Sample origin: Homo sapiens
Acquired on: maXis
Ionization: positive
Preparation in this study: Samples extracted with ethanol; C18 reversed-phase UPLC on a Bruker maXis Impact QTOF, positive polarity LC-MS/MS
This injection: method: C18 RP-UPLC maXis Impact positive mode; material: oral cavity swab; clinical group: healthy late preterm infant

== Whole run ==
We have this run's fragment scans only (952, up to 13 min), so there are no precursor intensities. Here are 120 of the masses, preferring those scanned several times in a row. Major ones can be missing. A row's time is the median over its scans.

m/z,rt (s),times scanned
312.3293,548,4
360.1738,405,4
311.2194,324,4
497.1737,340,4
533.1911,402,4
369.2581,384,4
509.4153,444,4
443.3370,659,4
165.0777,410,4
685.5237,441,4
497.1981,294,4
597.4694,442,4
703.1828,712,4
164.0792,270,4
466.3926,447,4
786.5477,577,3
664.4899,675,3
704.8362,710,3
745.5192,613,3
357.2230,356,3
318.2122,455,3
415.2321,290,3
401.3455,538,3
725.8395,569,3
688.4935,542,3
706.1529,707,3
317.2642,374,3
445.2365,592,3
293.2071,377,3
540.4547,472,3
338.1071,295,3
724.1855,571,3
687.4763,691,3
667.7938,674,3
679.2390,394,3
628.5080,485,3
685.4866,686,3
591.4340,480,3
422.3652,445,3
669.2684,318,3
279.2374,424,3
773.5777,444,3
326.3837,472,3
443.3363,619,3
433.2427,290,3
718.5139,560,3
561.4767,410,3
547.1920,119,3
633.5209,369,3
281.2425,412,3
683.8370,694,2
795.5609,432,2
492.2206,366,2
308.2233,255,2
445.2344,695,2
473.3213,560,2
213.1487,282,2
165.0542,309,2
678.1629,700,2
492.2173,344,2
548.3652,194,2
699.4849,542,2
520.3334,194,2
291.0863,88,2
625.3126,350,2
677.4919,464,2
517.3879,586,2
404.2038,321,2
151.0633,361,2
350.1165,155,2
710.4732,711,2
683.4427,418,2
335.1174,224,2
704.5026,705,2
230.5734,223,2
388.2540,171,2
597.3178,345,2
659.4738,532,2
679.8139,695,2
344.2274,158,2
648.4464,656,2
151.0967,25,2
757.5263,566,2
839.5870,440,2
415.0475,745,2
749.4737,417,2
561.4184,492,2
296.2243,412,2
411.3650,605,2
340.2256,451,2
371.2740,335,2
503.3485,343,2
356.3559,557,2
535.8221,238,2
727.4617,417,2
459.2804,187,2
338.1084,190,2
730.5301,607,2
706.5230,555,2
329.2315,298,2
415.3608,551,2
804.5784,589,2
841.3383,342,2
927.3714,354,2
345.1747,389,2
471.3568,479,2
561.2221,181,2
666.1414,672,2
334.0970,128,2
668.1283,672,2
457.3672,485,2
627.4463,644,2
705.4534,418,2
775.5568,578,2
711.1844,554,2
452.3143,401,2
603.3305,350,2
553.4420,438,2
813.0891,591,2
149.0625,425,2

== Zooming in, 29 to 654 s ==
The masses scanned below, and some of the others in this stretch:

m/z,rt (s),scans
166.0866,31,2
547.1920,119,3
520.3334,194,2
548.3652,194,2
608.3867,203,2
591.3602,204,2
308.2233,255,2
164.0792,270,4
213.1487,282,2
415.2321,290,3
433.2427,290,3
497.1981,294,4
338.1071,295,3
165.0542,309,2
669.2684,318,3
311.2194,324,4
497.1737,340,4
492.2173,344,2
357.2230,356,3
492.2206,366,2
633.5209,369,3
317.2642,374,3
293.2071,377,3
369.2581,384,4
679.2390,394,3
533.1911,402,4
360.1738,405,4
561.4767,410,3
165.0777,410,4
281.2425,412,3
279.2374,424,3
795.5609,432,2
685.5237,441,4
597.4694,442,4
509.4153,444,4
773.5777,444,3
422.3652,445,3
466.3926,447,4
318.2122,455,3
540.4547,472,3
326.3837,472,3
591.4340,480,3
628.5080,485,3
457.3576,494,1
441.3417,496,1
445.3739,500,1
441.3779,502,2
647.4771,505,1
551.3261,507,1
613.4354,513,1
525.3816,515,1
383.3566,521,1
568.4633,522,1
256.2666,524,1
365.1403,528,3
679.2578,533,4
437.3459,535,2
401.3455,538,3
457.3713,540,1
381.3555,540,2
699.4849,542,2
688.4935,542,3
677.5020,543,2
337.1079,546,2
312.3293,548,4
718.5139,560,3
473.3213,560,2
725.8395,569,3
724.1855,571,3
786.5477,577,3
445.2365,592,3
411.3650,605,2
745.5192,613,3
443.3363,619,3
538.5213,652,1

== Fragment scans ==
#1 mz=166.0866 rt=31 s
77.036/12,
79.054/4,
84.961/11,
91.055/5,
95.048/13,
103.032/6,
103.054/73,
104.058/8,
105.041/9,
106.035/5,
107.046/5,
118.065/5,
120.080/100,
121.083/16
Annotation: C9H11NO2, seen as [M+H]+; assigned to Phenylalanine, NC(Cc1ccccc1)C(=O)O. Likely class: Carboxylic acids and derivatives.
Assigned peaks:
  120.080: C8H10N+ phenylalanine immonium
  118.065: C8H8N+ (loss of CH4O2)
  103.054: C8H7+ (loss of CH5NO2)
  95.048: C6H7O+ (loss of C3H5NO)
  91.055: C7H7+ benzyl/tropylium
  79.054: C6H7+ (loss of C3H5NO2)
Possible structures for C9H11NO2 [M+H]+ (probability):
  Phenylalanine, NC(Cc1ccccc1)C(=O)O, p=92%
  other, p=8%

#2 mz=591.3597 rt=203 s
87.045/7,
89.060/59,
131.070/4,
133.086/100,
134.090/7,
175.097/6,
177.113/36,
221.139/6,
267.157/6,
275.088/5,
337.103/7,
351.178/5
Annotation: C26H54O14, [M+H]+: HO-PEG13-OH or an isomer (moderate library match). OCCOCCOCCOCCOCCOCCOCCOCCOCCOCCOCCOCCOCCO.
Assigned peaks:
  221.139: C10H21O5+
  177.113: C8H17O4+
  175.097: C8H15O4+
  133.086: C6H13O3+
  131.070: C6H11O3+
  89.060: C4H9O2+
  87.045: C4H7O2+

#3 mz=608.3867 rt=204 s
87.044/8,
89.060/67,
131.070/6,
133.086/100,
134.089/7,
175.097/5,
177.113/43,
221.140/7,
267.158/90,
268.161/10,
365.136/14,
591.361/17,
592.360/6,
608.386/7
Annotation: Comes out with scan 2, and together they fit one molecule, C26H54O14, as [M+H]+ there and [M+NH4]+ here. Formula C26H54O14, ion [M+NH4]+. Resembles HO-PEG13-OH (C(COCCOCCOCCOCCOCCOCCOCCOCCOCCOCCOCCO)OCCO) but not peak for peak; possibly an isomer.
Assigned peaks:
  608.386: C26H58NO14+ (precursor)
  592.360: C25H54NO14+ (loss of CH4)
  221.140: C10H21O5+
  177.113: C8H17O4+
  133.086: C6H13O3+
  89.060: C4H9O2+
  87.044: C4H7O2+

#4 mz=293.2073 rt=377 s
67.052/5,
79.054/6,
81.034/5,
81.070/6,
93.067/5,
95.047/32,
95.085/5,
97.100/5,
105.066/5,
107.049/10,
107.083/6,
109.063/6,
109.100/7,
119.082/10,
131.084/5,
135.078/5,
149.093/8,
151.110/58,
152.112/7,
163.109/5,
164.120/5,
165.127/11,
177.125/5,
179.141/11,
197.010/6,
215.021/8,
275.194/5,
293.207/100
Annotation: Composition C18H29O3+; not identified further.
Assigned peaks:
  179.141: C12H19O+
  177.125: C12H17O+
  165.127: C11H17O+
  151.110: C10H15O+
  131.084: C10H11+
  109.100: C8H13+
  109.063: C7H9O+
  107.049: C7H7O+
  97.100: C7H13+
  95.085: C7H11+
  95.047: C6H7O+
  81.070: C6H9+
  81.034: C5H5O+
  79.054: C6H7+
  67.052: C5H7+

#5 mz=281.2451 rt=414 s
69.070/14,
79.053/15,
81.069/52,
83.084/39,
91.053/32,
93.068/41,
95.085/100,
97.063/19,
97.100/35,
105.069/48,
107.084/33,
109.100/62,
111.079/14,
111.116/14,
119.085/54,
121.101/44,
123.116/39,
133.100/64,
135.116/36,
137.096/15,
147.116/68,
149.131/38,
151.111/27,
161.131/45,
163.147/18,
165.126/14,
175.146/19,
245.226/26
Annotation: Composition C18H33O2+; not identified further. Likely class: Fatty Acyls.
Assigned peaks:
  245.226: C18H29+ (loss of 2 H2O)
  165.126: C11H17O+
  163.147: C12H19+
  151.111: C10H15O+
  149.131: C11H17+
  147.116: C11H15+
  137.096: C9H13O+
  135.116: C10H15+
  133.100: C10H13+
  123.116: C9H15+
  121.101: C9H13+
  119.085: C9H11+
  111.116: C8H15+
  111.079: C7H11O+
  109.100: C8H13+
  107.084: C8H11+
  105.069: C8H9+
  97.100: C7H13+
  97.063: C6H9O+
  95.085: C7H11+
  91.053: C7H7+
  83.084: C6H11+
  81.069: C6H9+
  79.053: C6H7+
  69.070: C5H9+

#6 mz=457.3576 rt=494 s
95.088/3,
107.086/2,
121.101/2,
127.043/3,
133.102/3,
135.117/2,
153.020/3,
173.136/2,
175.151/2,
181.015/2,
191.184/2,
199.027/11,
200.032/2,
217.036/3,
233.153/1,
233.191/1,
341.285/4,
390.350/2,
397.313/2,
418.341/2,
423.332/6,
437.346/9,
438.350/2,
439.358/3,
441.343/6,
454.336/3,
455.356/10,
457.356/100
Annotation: Ion formula probably C30H47O3+. What was isolated is the M+2 isotope of that ion.

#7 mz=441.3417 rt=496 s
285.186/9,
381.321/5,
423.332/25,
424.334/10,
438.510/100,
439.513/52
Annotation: Ion formula probably C29H45O3+. A better scan would help confirm this. Much of the strong signal is not assigned to this ion.

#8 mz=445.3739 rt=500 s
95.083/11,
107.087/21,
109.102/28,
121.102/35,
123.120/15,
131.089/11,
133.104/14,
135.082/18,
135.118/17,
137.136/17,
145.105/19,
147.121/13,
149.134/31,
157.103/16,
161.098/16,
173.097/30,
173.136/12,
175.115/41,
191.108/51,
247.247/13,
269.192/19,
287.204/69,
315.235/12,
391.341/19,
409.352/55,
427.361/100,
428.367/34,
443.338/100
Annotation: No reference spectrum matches. Formula: undetermined. Losses from the precursor: H2O to 427.361, 2 H2O to 409.352, 3 H2O to 391.341. Low-mass fragments fit 149.134 C11H17+, 135.118 C10H15+, 121.102 C9H13+, 109.102 C8H13+, 107.087 C8H11+.

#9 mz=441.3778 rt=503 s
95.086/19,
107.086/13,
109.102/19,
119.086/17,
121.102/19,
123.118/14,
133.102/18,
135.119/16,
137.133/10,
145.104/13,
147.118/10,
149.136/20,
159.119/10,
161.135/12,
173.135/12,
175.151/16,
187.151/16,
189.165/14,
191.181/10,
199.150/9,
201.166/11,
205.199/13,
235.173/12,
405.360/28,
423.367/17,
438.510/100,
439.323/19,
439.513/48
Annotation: Composition C30H49O2+; not identified further. A better scan would help confirm this. Much of the strong signal is not assigned to this ion.

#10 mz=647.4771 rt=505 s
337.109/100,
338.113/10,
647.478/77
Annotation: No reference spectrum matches. Candidate ion formulas, none certain: C34H68N2O7P+ 0.09.

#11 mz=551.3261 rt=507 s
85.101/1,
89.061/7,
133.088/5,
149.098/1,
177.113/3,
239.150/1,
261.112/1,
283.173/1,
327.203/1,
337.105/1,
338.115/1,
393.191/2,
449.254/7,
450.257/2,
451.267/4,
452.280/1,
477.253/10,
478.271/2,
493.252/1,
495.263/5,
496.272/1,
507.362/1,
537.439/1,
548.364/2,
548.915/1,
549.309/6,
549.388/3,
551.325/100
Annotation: Ion C33H44FN2O4+, likely [M+H]+ of C33H43FN2O4; structure open. A better scan would help confirm this.
Assigned peaks:
  551.325: C33H44FN2O4+ (precursor)
  495.263: C29H36FN2O4+ (loss of C4H8)
  493.252: C29H34FN2O4+ (loss of C4H10)
  478.271: C30H37FNO3+ (loss of C3H7NO)
  477.253: C29H34FN2O3+ (loss of C4H10O)
  452.280: C28H38NO4+ (loss of C5H6FN)
  338.115: C20H17FNO3+
  327.203: C20H27N2O2+
  261.112: C15H17O4+
  149.098: C7H14FO2+
  85.101: C6H13+
Possible structures for C33H43FN2O4 [M+H]+ (probability):
  Cc1nc2c(cc(C3CCC(C)(C)CC3)n2C)c(-c2cc(F)c3c(c2C)CCCO3)c1C(OC(C)(C)C)C(=O)O, p=27%
  other, p=73%

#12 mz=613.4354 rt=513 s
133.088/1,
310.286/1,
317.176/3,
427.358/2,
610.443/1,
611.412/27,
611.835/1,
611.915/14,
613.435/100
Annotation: Composition C32H62NaO9+; not identified further. This ion alone may not settle the call.

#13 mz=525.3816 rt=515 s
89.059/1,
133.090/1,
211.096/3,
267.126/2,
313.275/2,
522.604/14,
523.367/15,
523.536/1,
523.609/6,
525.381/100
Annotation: Ion formula probably C28H54NaO7+. A better scan would help confirm this.

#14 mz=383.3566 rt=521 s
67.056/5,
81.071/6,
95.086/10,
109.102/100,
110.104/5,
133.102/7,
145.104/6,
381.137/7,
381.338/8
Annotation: Ion C24H47O3+, likely [M+H]+ of C24H46O3; structure open.
Assigned peaks:
  133.102: C10H13+
  109.102: C8H13+
  95.086: C7H11+
  81.071: C6H9+
  67.056: C5H7+

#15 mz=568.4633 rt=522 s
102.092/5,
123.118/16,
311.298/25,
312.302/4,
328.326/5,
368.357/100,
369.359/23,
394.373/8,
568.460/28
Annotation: Ion formula probably C33H62NO6+. Much of the strong signal is not assigned to this ion.

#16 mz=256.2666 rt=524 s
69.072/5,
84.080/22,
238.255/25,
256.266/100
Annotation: Ion C16H34NO+, likely [M+H]+ of C16H33NO; structure open. A better scan would help confirm this.
Assigned peaks:
  238.255: C16H32N+ (loss of H2O)
  84.080: C5H10N+

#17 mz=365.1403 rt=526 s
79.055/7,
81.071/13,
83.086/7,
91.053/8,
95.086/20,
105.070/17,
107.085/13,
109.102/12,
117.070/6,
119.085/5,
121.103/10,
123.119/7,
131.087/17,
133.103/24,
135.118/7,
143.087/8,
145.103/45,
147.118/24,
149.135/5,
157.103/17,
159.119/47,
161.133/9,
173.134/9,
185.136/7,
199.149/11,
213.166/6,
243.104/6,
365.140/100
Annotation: Ion formula probably C22H21O5+.
Assigned peaks:
  365.140: C22H21O5+ (precursor)
  243.104: C15H15O3+
  159.119: C12H15+
  157.103: C12H13+
  147.118: C11H15+
  143.087: C11H11+
  135.118: C10H15+
  131.087: C10H11+
  121.103: C9H13+
  119.085: C9H11+
  117.070: C9H9+
  109.102: C8H13+
  107.085: C8H11+
  105.070: C8H9+
  95.086: C7H11+
  91.053: C7H7+
  83.086: C6H11+
  81.071: C6H9+
  79.055: C6H7+

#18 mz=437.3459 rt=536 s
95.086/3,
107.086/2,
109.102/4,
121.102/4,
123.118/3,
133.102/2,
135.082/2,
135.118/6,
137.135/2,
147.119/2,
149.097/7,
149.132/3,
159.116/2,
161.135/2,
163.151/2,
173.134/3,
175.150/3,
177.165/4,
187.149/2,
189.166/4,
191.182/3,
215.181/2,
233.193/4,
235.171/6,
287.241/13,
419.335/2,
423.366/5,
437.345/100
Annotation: Composition C30H45O2+; not identified further. A better scan would help confirm this.
Assigned peaks:
  437.345: C30H45O2+ (precursor)
  419.335: C30H43O+ (loss of H2O)
  235.171: C15H23O2+
  215.181: C16H23+
  189.166: C14H21+
  187.149: C14H19+
  177.165: C13H21+
  175.150: C13H19+
  173.134: C13H17+
  159.116: C12H15+
  149.132: C11H17+
  149.097: C10H13O+
  135.118: C10H15+
  133.102: C10H13+
  123.118: C9H15+
  121.102: C9H13+
  109.102: C8H13+
  107.086: C8H11+
  95.086: C7H11+
Possible structures for C30H44O2 [M+H]+ (probability):
  CC1CCC2(C)CCC3(C)C(=CC(=O)C4C5(C)C=CC(=O)C(C)(C)C5CCC43C)C2C1C (in silico), p=10%
  CC1(C)CCC2(C)CCC3(C)C(=CC(=O)C4C5(C)C=CC(=O)C(C)(C)C5CCC43C)C2C1 (in silico), p=9%
  other, p=81%

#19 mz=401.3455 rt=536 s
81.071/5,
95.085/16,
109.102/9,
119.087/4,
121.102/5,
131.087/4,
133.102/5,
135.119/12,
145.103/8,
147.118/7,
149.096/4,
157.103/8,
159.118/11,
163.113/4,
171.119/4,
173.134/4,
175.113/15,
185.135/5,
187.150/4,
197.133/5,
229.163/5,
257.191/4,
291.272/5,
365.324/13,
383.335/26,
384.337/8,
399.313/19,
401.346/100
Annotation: Ion C27H45O2+, likely [M+H]+ of C27H44O2; structure open. Likely class: Steroids and steroid derivatives. A better scan would help confirm this.
Assigned peaks:
  401.346: C27H45O2+ (precursor)
  383.335: C27H43O+ (loss of H2O)
  365.324: C27H41+ (loss of 2 H2O)
  257.191: C18H25O+
  197.133: C15H17+
  187.150: C14H19+
  175.113: C12H15O+
  173.134: C13H17+
  163.113: C11H15O+
  159.118: C12H15+
  157.103: C12H13+
  149.096: C10H13O+
  147.118: C11H15+
  133.102: C10H13+
  131.087: C10H11+
  121.102: C9H13+
  119.087: C9H11+
  109.102: C8H13+
  95.085: C7H11+
  81.071: C6H9+

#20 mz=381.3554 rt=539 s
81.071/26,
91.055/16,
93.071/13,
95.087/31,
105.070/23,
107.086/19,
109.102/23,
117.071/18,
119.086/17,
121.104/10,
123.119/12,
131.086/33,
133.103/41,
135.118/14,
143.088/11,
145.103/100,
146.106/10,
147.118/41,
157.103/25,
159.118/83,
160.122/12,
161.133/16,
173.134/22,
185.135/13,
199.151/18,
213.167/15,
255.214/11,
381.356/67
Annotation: Ion C28H45+, likely [M+H-2H2O]+ of C28H48O2; structure open.
Assigned peaks:
  381.356: C28H45+ (precursor)
  161.133: C12H17+
  159.118: C12H15+
  157.103: C12H13+
  147.118: C11H15+
  145.103: C11H13+
  135.118: C10H15+
  133.103: C10H13+
  131.086: C10H11+
  119.086: C9H11+
  117.071: C9H9+
  109.102: C8H13+
  107.086: C8H11+
  105.070: C8H9+
  95.087: C7H11+
  93.071: C7H9+
  91.055: C7H7+
  81.071: C6H9+

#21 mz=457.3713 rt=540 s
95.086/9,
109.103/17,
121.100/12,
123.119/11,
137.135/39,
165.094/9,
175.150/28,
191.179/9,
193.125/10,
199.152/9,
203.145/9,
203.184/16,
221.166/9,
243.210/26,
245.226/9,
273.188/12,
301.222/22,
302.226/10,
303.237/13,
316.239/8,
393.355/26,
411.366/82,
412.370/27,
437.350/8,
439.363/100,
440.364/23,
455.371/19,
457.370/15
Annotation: Ion C30H49O3+, likely [M+H]+ of C30H48O3; structure open.

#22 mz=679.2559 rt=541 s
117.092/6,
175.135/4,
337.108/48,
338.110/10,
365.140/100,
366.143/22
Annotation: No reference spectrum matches. Candidate ion formulas, none certain: C40H39O10+ 0.24.

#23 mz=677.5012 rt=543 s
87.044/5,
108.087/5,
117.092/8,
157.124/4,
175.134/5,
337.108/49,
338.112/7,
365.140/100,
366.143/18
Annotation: Ion formula probably C37H70N2NaO7+. A better scan would help confirm this.

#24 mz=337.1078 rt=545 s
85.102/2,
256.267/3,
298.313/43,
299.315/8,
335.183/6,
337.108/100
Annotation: Ion formula probably C18H18NaO5+. A better scan would help confirm this.

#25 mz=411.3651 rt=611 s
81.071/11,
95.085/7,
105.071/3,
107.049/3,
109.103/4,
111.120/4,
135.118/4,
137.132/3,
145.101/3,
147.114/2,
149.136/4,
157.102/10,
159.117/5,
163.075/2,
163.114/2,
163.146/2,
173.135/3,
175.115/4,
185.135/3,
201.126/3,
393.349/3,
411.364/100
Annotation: Composition C29H47O+; not identified further. Likely class: Steroids and steroid derivatives. May be an in-source fragment.
Assigned peaks:
  411.364: C29H47O+ (precursor)
  393.349: C29H45+ (loss of H2O)
  201.126: C14H17O+
  163.146: C12H19+
  159.117: C12H15+
  157.102: C12H13+
  145.101: C11H13+
  137.132: C10H17+
  135.118: C10H15+
  109.103: C8H13+
  107.049: C7H7O+
  105.071: C8H9+
  95.085: C7H11+
  81.071: C6H9+

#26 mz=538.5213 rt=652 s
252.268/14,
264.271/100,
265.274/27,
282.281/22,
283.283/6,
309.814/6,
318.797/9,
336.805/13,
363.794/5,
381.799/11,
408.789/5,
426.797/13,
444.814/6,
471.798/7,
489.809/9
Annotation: Lipid: Cer 18:1;O2/16:0 (C34H67NO3, [M+H]+).
Assigned peaks:
  282.281: C18H36NO+
  264.271: C18H34N+
  252.268: C17H34N+

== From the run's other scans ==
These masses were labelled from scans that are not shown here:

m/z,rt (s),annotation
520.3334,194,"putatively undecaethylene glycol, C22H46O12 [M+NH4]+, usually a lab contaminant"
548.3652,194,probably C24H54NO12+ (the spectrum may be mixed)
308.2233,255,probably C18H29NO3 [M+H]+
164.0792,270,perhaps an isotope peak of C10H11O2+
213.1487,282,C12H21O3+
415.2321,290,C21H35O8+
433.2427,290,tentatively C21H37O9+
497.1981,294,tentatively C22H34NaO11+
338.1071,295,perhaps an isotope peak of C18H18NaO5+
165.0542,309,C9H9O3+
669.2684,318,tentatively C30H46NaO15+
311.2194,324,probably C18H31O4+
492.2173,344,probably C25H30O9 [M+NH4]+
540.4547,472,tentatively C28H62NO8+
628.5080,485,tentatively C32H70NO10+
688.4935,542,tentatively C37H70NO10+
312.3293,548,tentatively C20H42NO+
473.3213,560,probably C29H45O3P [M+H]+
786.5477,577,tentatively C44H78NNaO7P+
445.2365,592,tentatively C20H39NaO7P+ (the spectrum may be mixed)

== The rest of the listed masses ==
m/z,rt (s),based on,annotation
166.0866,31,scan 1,"Phenylalanine, C9H11NO2 [M+H]+"
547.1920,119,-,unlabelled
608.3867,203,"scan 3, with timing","probably [M+NH4]+ of the molecule that gives 591.3602 (tentatively HO-PEG13-OH or an isomer), usually a lab contaminant"
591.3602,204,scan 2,"tentatively HO-PEG13-OH or an isomer, C26H54O14 [M+H]+, usually a lab contaminant"
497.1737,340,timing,probably [M+Na]+ of the molecule that gives 492.2173 (C25H30O9)
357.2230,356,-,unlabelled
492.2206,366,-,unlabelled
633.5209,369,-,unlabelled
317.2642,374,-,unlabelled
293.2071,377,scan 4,C18H29O3+
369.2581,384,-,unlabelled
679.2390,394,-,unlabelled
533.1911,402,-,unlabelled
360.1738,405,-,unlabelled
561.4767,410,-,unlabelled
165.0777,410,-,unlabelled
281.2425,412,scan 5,C18H33O2+
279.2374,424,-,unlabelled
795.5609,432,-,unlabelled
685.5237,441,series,"likely an ethoxylated polymer, one of a series with steps of C2H4O"
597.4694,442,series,"likely an ethoxylated polymer, one of a series with steps of C2H4O"
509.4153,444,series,"likely an ethoxylated polymer, one of a series with steps of C2H4O"
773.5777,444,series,"likely an ethoxylated polymer, one of a series with steps of C2H4O"
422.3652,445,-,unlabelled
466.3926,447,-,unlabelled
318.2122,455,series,"likely an ethoxylated polymer, one of a series with steps of C2H4O"
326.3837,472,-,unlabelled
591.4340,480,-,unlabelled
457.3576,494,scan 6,perhaps an isotope peak of C30H47O3+
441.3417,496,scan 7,tentatively C29H45O3+ (the spectrum may be mixed)
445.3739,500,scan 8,unlabelled
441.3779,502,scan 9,probably C30H49O2+ (the spectrum may be mixed)
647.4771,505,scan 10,unlabelled
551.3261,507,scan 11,probably C33H43FN2O4 [M+H]+
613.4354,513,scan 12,probably C32H62NaO9+
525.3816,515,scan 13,tentatively C28H54NaO7+
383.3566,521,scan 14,probably C24H46O3 [M+H]+
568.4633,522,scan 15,tentatively C33H62NO6+ (the spectrum may be mixed)
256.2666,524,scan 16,probably C16H33NO [M+H]+
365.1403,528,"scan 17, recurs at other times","tentatively C22H21O5+ (perhaps background, or a peak's tail)"
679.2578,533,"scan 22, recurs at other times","unlabelled (perhaps background, or a peak's tail)"
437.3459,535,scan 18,probably C30H45O2+
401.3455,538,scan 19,probably C27H44O2 [M+H]+
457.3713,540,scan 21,probably C30H48O3 [M+H]+
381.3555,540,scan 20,probably C28H48O2 [M+H-2H2O]+
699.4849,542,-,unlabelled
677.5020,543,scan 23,tentatively C37H70N2NaO7+
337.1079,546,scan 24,tentatively C18H18NaO5+
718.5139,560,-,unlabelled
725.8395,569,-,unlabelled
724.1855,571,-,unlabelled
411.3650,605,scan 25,C29H47O+
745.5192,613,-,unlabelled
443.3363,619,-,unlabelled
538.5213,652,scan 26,"Cer 18:1;O2/16:0, C34H67NO3 [M+H]+"

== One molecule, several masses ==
- At 204 s, 2 masses probably come from one molecule, tentatively HO-PEG13-OH or an isomer (C26H54O14), usually a lab contaminant: 591.3602 [M+H]+ and 608.3867 [M+NH4]+.
- At 344 s, 2 masses probably come from one molecule, C25H30O9: 492.2173 [M+NH4]+ and 497.1737 [M+Na]+.